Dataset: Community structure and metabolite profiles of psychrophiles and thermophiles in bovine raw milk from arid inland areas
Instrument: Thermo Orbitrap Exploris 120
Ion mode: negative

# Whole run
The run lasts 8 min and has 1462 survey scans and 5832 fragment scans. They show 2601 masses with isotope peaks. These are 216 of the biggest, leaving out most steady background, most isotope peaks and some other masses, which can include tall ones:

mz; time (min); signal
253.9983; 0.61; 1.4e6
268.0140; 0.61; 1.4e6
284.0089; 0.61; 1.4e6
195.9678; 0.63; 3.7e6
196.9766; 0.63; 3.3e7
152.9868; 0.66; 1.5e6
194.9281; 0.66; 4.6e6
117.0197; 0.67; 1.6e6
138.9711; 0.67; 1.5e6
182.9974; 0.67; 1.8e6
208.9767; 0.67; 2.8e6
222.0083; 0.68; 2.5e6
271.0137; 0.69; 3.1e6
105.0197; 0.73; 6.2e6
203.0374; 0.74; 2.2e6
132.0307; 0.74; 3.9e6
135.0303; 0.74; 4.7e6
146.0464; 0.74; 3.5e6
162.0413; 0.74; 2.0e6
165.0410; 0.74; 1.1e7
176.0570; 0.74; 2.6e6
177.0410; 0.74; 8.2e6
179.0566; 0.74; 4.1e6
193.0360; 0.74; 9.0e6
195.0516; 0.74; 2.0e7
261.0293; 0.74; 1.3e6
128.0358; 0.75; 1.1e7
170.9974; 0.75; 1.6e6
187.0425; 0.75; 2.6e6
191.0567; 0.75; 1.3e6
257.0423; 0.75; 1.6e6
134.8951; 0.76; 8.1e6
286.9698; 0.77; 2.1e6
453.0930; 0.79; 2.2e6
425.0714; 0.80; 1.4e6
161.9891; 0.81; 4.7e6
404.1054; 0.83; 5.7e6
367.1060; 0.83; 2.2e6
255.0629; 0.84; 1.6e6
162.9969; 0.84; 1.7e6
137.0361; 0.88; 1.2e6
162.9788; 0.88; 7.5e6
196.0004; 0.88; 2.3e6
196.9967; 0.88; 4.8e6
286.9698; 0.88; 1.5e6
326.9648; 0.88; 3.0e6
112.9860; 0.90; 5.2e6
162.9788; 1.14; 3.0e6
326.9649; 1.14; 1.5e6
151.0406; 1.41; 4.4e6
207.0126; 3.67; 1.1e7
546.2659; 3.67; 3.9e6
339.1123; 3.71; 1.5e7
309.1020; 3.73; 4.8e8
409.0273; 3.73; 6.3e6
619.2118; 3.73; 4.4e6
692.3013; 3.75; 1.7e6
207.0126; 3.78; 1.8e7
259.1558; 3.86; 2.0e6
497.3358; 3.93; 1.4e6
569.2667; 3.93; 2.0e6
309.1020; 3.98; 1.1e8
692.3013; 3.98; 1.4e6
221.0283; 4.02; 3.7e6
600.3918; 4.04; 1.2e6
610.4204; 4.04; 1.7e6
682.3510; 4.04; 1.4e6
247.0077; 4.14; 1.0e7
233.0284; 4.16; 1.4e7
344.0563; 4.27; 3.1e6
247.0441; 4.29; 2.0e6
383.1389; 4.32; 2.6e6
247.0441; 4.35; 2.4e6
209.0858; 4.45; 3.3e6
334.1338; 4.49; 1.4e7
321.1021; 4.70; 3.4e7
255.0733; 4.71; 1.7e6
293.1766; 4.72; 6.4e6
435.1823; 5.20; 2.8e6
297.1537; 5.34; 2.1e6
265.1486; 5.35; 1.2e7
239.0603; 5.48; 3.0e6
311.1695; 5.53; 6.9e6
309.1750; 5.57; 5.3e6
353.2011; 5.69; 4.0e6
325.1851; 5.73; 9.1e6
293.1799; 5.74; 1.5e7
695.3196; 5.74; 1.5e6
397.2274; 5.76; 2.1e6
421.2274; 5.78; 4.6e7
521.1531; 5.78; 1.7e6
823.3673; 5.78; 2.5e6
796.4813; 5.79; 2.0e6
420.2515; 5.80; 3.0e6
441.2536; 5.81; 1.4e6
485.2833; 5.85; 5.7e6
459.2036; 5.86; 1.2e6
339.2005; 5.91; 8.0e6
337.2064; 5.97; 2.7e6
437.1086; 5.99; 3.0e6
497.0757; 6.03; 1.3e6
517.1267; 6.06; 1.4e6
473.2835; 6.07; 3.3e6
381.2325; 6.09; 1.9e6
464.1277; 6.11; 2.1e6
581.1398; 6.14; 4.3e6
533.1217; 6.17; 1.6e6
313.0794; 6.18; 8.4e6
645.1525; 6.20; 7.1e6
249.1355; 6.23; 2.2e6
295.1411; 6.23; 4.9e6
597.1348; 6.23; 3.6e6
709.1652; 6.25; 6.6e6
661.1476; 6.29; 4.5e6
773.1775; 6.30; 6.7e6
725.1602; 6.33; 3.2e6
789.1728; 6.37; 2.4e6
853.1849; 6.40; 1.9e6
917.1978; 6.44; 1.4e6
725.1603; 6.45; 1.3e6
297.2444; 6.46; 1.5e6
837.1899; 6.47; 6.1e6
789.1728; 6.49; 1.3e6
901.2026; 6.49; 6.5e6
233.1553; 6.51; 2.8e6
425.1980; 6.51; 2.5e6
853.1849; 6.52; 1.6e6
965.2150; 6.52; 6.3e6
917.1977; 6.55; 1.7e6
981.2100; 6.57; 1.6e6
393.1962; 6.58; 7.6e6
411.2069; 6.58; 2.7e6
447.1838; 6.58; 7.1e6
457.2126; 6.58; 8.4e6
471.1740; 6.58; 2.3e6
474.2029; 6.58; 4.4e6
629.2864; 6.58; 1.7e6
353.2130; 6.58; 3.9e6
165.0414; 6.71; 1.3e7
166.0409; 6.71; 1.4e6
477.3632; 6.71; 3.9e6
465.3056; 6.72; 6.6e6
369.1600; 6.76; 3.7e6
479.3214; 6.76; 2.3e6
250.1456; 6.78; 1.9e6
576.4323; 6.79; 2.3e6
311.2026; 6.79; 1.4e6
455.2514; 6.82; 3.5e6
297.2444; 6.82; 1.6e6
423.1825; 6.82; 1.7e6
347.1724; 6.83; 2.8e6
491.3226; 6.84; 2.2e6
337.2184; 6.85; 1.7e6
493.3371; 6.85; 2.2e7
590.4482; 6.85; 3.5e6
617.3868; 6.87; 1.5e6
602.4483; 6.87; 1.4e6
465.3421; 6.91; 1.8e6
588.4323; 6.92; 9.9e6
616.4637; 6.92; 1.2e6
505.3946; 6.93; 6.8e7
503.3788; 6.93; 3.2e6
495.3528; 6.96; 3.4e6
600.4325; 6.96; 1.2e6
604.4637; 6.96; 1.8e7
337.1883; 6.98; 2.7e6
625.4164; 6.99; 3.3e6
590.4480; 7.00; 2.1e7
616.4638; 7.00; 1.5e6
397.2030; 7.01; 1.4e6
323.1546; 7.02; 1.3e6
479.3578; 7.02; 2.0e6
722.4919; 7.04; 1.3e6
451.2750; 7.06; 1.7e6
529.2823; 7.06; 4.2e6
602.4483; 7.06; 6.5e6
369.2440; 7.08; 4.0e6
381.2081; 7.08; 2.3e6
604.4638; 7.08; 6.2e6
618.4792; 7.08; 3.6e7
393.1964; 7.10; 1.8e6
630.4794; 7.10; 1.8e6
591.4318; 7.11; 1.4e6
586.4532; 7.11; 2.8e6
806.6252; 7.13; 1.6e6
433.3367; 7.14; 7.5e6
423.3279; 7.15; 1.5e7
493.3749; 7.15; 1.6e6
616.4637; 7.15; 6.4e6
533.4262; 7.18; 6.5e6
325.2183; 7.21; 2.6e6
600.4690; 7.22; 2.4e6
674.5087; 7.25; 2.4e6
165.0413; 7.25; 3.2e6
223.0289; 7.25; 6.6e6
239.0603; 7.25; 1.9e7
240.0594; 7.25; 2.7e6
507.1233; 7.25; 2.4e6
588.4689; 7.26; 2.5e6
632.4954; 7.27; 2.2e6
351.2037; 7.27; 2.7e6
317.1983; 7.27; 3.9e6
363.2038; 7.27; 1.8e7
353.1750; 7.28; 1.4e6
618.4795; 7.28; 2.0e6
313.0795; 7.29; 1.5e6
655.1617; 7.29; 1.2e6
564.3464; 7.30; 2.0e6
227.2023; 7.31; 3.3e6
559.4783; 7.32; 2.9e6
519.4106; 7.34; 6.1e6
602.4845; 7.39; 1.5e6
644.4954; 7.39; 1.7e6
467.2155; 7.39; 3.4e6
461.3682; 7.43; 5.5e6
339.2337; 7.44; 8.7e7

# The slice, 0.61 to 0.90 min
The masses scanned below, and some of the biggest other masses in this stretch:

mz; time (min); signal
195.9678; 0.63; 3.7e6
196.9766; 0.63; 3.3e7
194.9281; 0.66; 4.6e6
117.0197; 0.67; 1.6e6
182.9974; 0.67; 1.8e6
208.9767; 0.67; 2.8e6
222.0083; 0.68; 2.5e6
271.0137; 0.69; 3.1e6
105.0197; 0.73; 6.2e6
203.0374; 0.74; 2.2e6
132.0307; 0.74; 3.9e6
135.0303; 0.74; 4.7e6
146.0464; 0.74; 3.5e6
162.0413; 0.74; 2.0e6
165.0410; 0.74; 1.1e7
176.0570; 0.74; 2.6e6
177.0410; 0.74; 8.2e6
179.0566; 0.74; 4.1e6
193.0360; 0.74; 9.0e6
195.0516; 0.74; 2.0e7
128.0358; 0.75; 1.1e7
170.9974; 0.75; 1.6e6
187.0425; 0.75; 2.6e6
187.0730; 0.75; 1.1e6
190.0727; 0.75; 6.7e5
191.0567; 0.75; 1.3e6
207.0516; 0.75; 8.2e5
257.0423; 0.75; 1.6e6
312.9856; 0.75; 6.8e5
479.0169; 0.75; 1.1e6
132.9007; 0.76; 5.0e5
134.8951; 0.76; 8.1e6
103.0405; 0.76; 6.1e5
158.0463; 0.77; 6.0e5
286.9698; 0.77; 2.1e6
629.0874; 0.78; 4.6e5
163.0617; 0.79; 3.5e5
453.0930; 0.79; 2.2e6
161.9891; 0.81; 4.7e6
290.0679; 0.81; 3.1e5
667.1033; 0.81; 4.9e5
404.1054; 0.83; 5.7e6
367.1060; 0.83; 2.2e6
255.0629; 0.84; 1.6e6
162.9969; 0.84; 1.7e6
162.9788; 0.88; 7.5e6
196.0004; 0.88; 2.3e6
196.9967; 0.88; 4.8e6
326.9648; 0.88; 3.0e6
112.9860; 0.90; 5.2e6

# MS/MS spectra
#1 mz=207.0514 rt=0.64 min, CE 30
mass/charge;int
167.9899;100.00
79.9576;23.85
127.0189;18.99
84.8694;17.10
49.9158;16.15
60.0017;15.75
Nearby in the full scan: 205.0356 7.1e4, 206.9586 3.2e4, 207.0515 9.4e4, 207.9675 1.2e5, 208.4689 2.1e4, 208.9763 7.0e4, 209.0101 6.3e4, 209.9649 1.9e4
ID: Best ion formula, uncertain: C7H11O7-. This scan alone may not settle the call. Some main peaks are unassigned, so the spectrum may be mixed.

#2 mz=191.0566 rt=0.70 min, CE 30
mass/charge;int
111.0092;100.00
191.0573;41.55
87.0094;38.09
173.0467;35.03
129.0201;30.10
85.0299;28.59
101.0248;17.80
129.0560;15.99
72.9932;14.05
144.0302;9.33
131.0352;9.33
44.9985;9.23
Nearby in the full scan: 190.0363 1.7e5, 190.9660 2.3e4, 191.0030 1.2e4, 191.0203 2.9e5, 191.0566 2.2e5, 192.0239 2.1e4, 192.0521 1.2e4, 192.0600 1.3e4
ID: The ion is C7H11O6-.
Assigned peaks:
- 44.9985: CHO2- (loss of C6H10O4)
- 72.9932: C2HO3- (loss of C5H10O3)
- 85.0299: C4H5O2- (loss of C3H6O4)
- 87.0094: C3H3O3- (loss of C4H8O3)
- 101.0248: C4H5O3- (loss of C3H6O3)
- 111.0092: C5H3O3-
- 129.0201: C5H5O4- (loss of C2H6O2)
- 129.0560: C6H9O3- (loss of CH2O3)
- 131.0352: C5H7O4- (loss of C2H4O2)
- 173.0467: C7H9O5- (loss of H2O)
- 191.0573: precursor

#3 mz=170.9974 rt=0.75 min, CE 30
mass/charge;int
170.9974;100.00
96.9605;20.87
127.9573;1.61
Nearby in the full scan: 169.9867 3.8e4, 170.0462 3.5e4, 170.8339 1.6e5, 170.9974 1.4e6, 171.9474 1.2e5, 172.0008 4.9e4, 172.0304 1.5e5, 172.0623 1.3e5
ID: The ion is C3H7O6S-.
Assigned peaks:
- 96.9605: HO4S- (loss of C3H6O2)
- 170.9974: precursor

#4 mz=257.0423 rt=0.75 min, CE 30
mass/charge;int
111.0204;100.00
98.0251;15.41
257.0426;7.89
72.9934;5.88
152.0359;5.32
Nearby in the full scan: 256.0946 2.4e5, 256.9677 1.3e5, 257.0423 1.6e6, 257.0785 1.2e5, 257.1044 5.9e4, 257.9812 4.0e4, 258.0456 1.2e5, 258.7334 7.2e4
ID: Likely formula C9H10N2O7 ([M-H]-, ion C9H9N2O7-). Class: Diazines.
Candidates for C9H10N2O7 [M-H]-, with the chance of each:
- 0.50 O=C(O)C1OC(n2ccc(=O)[nH]c2=O)C(O)C1O
- 0.50 not listed
Assigned peaks:
- 72.9934: C2HO3- (loss of C7H8N2O4)
- 98.0251: C4H4NO2- (loss of C5H5NO5)
- 111.0204: C4H3N2O2- (loss of C5H6O5)
- 152.0359: C7H6NO3- (loss of C2H3NO4)
- 257.0426: precursor

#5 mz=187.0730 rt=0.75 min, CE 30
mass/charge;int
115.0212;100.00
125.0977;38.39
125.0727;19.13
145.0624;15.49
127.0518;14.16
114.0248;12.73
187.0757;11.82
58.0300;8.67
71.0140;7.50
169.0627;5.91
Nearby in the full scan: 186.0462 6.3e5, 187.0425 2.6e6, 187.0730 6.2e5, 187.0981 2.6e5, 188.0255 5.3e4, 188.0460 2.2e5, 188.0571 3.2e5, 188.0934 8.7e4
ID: Best ion formula, uncertain: C7H11N2O4-. The spectrum may be mixed.

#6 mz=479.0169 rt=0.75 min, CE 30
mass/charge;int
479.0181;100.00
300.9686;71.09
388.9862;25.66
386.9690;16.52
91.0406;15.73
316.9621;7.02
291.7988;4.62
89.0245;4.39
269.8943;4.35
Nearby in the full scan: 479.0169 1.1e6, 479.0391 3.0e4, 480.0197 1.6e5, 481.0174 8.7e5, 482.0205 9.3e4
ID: Reads as inorganic or metal-containing ion.

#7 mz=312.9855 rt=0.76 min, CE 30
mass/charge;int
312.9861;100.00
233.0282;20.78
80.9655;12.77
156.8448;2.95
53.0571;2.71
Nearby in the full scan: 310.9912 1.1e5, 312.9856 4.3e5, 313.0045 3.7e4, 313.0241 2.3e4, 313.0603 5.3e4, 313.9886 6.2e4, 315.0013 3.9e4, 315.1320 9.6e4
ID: Likely formula C12H10O6S2 ([M-H]-, ion C12H9O6S2-).
Candidates for C12H10O6S2 [M-H]-, with the chance of each:
- 0.44 4-(4-sulfophenyl)benzenesulfonic acid, O=S(=O)(O)c1ccc(-c2ccc(S(=O)(=O)O)cc2)cc1
- 0.05 3-phenylbenzene-1,2-disulfonic acid, O=S(=O)(O)c1cccc(-c2ccccc2)c1S(=O)(=O)O
- 0.04 1,2-dihydroacenaphthylene-3,8-disulfonic acid, O=S(=O)(O)c1ccc2ccc(S(=O)(=O)O)c3c2c1CC3
- 0.47 not listed
Assigned peaks:
- 80.9655: HO3S-
- 233.0282: C12H9O3S- (loss of SO3)
- 312.9861: precursor

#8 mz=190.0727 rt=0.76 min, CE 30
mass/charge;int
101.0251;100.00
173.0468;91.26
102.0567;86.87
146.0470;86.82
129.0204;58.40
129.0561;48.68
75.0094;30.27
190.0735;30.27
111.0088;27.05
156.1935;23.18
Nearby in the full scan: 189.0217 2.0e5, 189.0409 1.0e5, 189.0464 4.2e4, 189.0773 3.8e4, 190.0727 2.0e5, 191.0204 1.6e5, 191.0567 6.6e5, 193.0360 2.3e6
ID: Likely formula C7H13NO5 ([M-H]-, ion C7H12NO5-). Class: Carboxylic acids and derivatives.
Candidates for C7H13NO5 [M-H]-, with the chance of each:
- 0.13 CC(O)C(CC(N)C(=O)O)C(=O)O (in silico)
- 0.04 CC(NC(C(=O)O)C(C)O)C(=O)O
- 0.83 not listed
Assigned peaks:
- 75.0094: C2H3O3- (loss of C5H9NO2)
- 101.0251: C4H5O3- (loss of C3H7NO2)
- 102.0567: C4H8NO2- (loss of C3H4O3)
- 111.0088: C5H3O3-
- 129.0204: C5H5O4- (loss of C2H7NO)
- 129.0561: C6H9O3- (loss of CH3NO2)
- 146.0470: C5H8NO4- (loss of C2H4O)
- 173.0468: C7H9O5- (loss of NH3)
- 190.0735: precursor

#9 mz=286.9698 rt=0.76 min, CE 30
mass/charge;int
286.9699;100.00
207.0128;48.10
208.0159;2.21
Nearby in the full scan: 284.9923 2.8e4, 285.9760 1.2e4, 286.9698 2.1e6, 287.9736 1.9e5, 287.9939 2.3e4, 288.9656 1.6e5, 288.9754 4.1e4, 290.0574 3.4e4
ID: Tentatively Naphthalene-2,6-disulfonic acid, O=S(=O)(O)c1ccc2cc(S(=O)(=O)O)ccc2c1 or a related isomer (C10H8O6S2, [M-H]-). Class: Naphthalenes.
Candidates for C10H8O6S2 [M-H]-, with the chance of each:
- 0.15 Naphthalene-2,6-disulfonic acid, O=S(=O)(O)c1ccc2cc(S(=O)(=O)O)ccc2c1
- 0.10 1,5-naphthalenedisulfonic acid, O=S(=O)(O)c1cccc2c(S(=O)(=O)O)cccc12
- 0.08 naphthalene-2,7-disulfonic acid, O=S(=O)(O)c1ccc2ccc(S(=O)(=O)O)cc2c1
- 0.05 naphthalene-1,6-disulfonic acid, O=S(=O)(O)c1ccc2c(S(=O)(=O)O)cccc2c1
- 0.62 not listed
Assigned peaks:
- 207.0128: C10H7O3S- (loss of SO3)
- 286.9699: precursor

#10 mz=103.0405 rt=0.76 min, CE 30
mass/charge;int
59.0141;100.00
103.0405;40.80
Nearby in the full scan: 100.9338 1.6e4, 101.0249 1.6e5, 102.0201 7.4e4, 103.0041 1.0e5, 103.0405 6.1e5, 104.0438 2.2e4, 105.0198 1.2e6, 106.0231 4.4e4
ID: Tentatively 3-hydroxybutyric acid, CC(O)CC(=O)O (C4H8O3, [M-H]-).
Candidates for C4H8O3 [M-H]-, with the chance of each:
- 0.66 3-hydroxybutyric acid, CC(O)CC(=O)O
- 0.10 1,3-Dihydroxybutan-2-one, CC(O)C(=O)CO
- 0.24 not listed
Assigned peaks:
- 59.0141: C2H3O2- (loss of C2H4O)
- 103.0405: precursor

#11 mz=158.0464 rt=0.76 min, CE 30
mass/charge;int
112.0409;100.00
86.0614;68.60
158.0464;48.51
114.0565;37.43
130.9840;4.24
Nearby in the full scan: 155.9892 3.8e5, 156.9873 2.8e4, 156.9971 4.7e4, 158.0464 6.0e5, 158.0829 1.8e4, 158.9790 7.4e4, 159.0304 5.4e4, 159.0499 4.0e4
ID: The ion is C6H8NO4-.
Assigned peaks:
- 86.0614: C4H8NO- (loss of C2O3)
- 112.0409: C5H6NO2- (loss of CH2O2)
- 114.0565: C5H8NO2- (loss of CO2)
- 158.0464: precursor

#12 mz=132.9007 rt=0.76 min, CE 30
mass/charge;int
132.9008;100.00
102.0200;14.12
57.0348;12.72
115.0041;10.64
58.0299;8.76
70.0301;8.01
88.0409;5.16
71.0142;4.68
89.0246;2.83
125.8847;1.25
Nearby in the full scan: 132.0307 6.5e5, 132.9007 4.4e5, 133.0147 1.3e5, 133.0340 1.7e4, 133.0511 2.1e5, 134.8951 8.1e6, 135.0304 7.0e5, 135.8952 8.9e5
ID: No confident formula. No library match.

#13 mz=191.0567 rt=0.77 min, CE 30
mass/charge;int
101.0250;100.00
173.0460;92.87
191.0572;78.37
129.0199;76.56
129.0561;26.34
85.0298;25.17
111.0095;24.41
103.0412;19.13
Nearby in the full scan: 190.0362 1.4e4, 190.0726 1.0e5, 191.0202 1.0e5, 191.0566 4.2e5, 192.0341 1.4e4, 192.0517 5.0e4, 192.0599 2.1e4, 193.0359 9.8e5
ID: The ion is C7H11O6-.
Assigned peaks:
- 85.0298: C4H5O2- (loss of C3H6O4)
- 101.0250: C4H5O3- (loss of C3H6O3)
- 103.0412: C4H7O3- (loss of C3H4O3)
- 111.0095: C5H3O3-
- 129.0199: C5H5O4- (loss of C2H6O2)
- 129.0561: C6H9O3- (loss of CH2O3)
- 173.0460: C7H9O5- (loss of H2O)
- 191.0572: precursor

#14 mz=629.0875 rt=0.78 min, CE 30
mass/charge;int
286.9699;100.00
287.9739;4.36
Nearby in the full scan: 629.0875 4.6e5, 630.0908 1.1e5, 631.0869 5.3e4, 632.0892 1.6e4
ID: Reads as inorganic or metal-containing ion.

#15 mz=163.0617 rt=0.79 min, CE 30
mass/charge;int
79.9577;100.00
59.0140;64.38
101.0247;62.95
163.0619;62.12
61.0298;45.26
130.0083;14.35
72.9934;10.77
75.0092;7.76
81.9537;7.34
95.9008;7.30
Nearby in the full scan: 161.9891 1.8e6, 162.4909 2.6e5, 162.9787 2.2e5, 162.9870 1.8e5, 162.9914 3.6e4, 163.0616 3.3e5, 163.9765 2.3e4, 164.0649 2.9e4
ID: The ion is C6H11O5-. The spectrum may be mixed.
Assigned peaks:
- 59.0140: C2H3O2- (loss of C4H8O3)
- 61.0298: C2H5O2- (loss of C4H6O3)
- 72.9934: C2HO3- (loss of C4H10O2)
- 75.0092: C2H3O3- (loss of C4H8O2)
- 101.0247: C4H5O3- (loss of C2H6O2)
- 163.0619: precursor

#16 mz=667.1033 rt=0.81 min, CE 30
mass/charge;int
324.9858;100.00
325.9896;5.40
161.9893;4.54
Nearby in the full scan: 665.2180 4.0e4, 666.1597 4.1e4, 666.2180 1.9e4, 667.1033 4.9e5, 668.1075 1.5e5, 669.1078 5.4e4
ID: Reads as inorganic or metal-containing ion.

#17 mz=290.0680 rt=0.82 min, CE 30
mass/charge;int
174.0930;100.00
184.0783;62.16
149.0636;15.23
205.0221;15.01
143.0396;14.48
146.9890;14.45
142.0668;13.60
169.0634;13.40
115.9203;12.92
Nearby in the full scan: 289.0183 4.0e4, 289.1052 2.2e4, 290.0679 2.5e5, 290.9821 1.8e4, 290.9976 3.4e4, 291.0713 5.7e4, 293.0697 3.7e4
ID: Best ion formula, uncertain: C14H12NO6-.
Assigned peaks:
- 142.0668: C10H8N- (loss of C4H4O6)
- 174.0930: C11H12NO- (loss of C3O5)
- 184.0783: C12H10NO- (loss of C2H2O5)

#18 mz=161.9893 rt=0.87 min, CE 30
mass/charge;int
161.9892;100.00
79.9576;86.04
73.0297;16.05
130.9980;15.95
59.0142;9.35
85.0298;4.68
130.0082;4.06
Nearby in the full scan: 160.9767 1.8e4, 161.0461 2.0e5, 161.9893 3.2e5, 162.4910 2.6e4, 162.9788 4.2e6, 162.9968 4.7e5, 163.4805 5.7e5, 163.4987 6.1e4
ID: Reads as multiply charged ion. Another ion of the same compound would help confirm this.

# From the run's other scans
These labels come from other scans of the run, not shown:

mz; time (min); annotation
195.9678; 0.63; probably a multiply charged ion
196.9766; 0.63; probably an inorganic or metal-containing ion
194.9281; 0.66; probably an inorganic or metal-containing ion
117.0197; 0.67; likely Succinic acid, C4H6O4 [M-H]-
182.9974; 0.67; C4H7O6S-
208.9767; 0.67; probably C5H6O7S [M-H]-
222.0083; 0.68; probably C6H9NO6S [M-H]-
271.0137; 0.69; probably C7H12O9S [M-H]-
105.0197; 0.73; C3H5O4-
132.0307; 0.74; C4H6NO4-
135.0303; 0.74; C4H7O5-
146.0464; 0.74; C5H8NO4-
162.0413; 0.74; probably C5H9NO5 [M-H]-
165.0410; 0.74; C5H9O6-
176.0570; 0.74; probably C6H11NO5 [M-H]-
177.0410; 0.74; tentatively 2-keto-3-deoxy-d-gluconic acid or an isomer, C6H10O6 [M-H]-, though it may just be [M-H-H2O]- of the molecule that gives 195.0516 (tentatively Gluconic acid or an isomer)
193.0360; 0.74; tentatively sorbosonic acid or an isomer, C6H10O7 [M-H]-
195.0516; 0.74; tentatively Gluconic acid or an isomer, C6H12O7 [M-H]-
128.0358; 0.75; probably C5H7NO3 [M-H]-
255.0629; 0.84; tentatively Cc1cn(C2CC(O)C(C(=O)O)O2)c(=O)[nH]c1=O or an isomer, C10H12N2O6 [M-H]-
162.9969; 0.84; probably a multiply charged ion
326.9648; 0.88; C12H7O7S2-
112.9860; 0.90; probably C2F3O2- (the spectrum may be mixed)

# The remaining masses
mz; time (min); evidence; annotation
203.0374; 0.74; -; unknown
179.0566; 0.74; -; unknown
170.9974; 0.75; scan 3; C3H7O6S-
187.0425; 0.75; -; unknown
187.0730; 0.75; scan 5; tentatively C7H11N2O4- (the spectrum may be mixed)
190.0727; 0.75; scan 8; probably C7H13NO5 [M-H]-
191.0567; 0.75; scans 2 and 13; C7H11O6-
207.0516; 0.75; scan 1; tentatively C7H11O7- (the spectrum may be mixed)
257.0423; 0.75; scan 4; probably C9H10N2O7 [M-H]-
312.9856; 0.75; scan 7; probably C12H10O6S2 [M-H]-
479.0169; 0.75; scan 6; probably an inorganic or metal-containing ion
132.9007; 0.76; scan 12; unknown
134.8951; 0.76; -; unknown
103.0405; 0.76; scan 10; tentatively 3-hydroxybutyric acid, C4H8O3 [M-H]-
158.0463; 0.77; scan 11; C6H8NO4-
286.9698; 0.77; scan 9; tentatively Naphthalene-2,6-disulfonic acid or an isomer, C10H8O6S2 [M-H]-
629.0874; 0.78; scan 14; probably an inorganic or metal-containing ion
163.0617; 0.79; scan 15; C6H11O5- (the spectrum may be mixed)
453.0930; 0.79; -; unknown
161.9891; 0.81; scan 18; probably a multiply charged ion
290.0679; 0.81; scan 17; tentatively C14H12NO6-
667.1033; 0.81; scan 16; probably an inorganic or metal-containing ion
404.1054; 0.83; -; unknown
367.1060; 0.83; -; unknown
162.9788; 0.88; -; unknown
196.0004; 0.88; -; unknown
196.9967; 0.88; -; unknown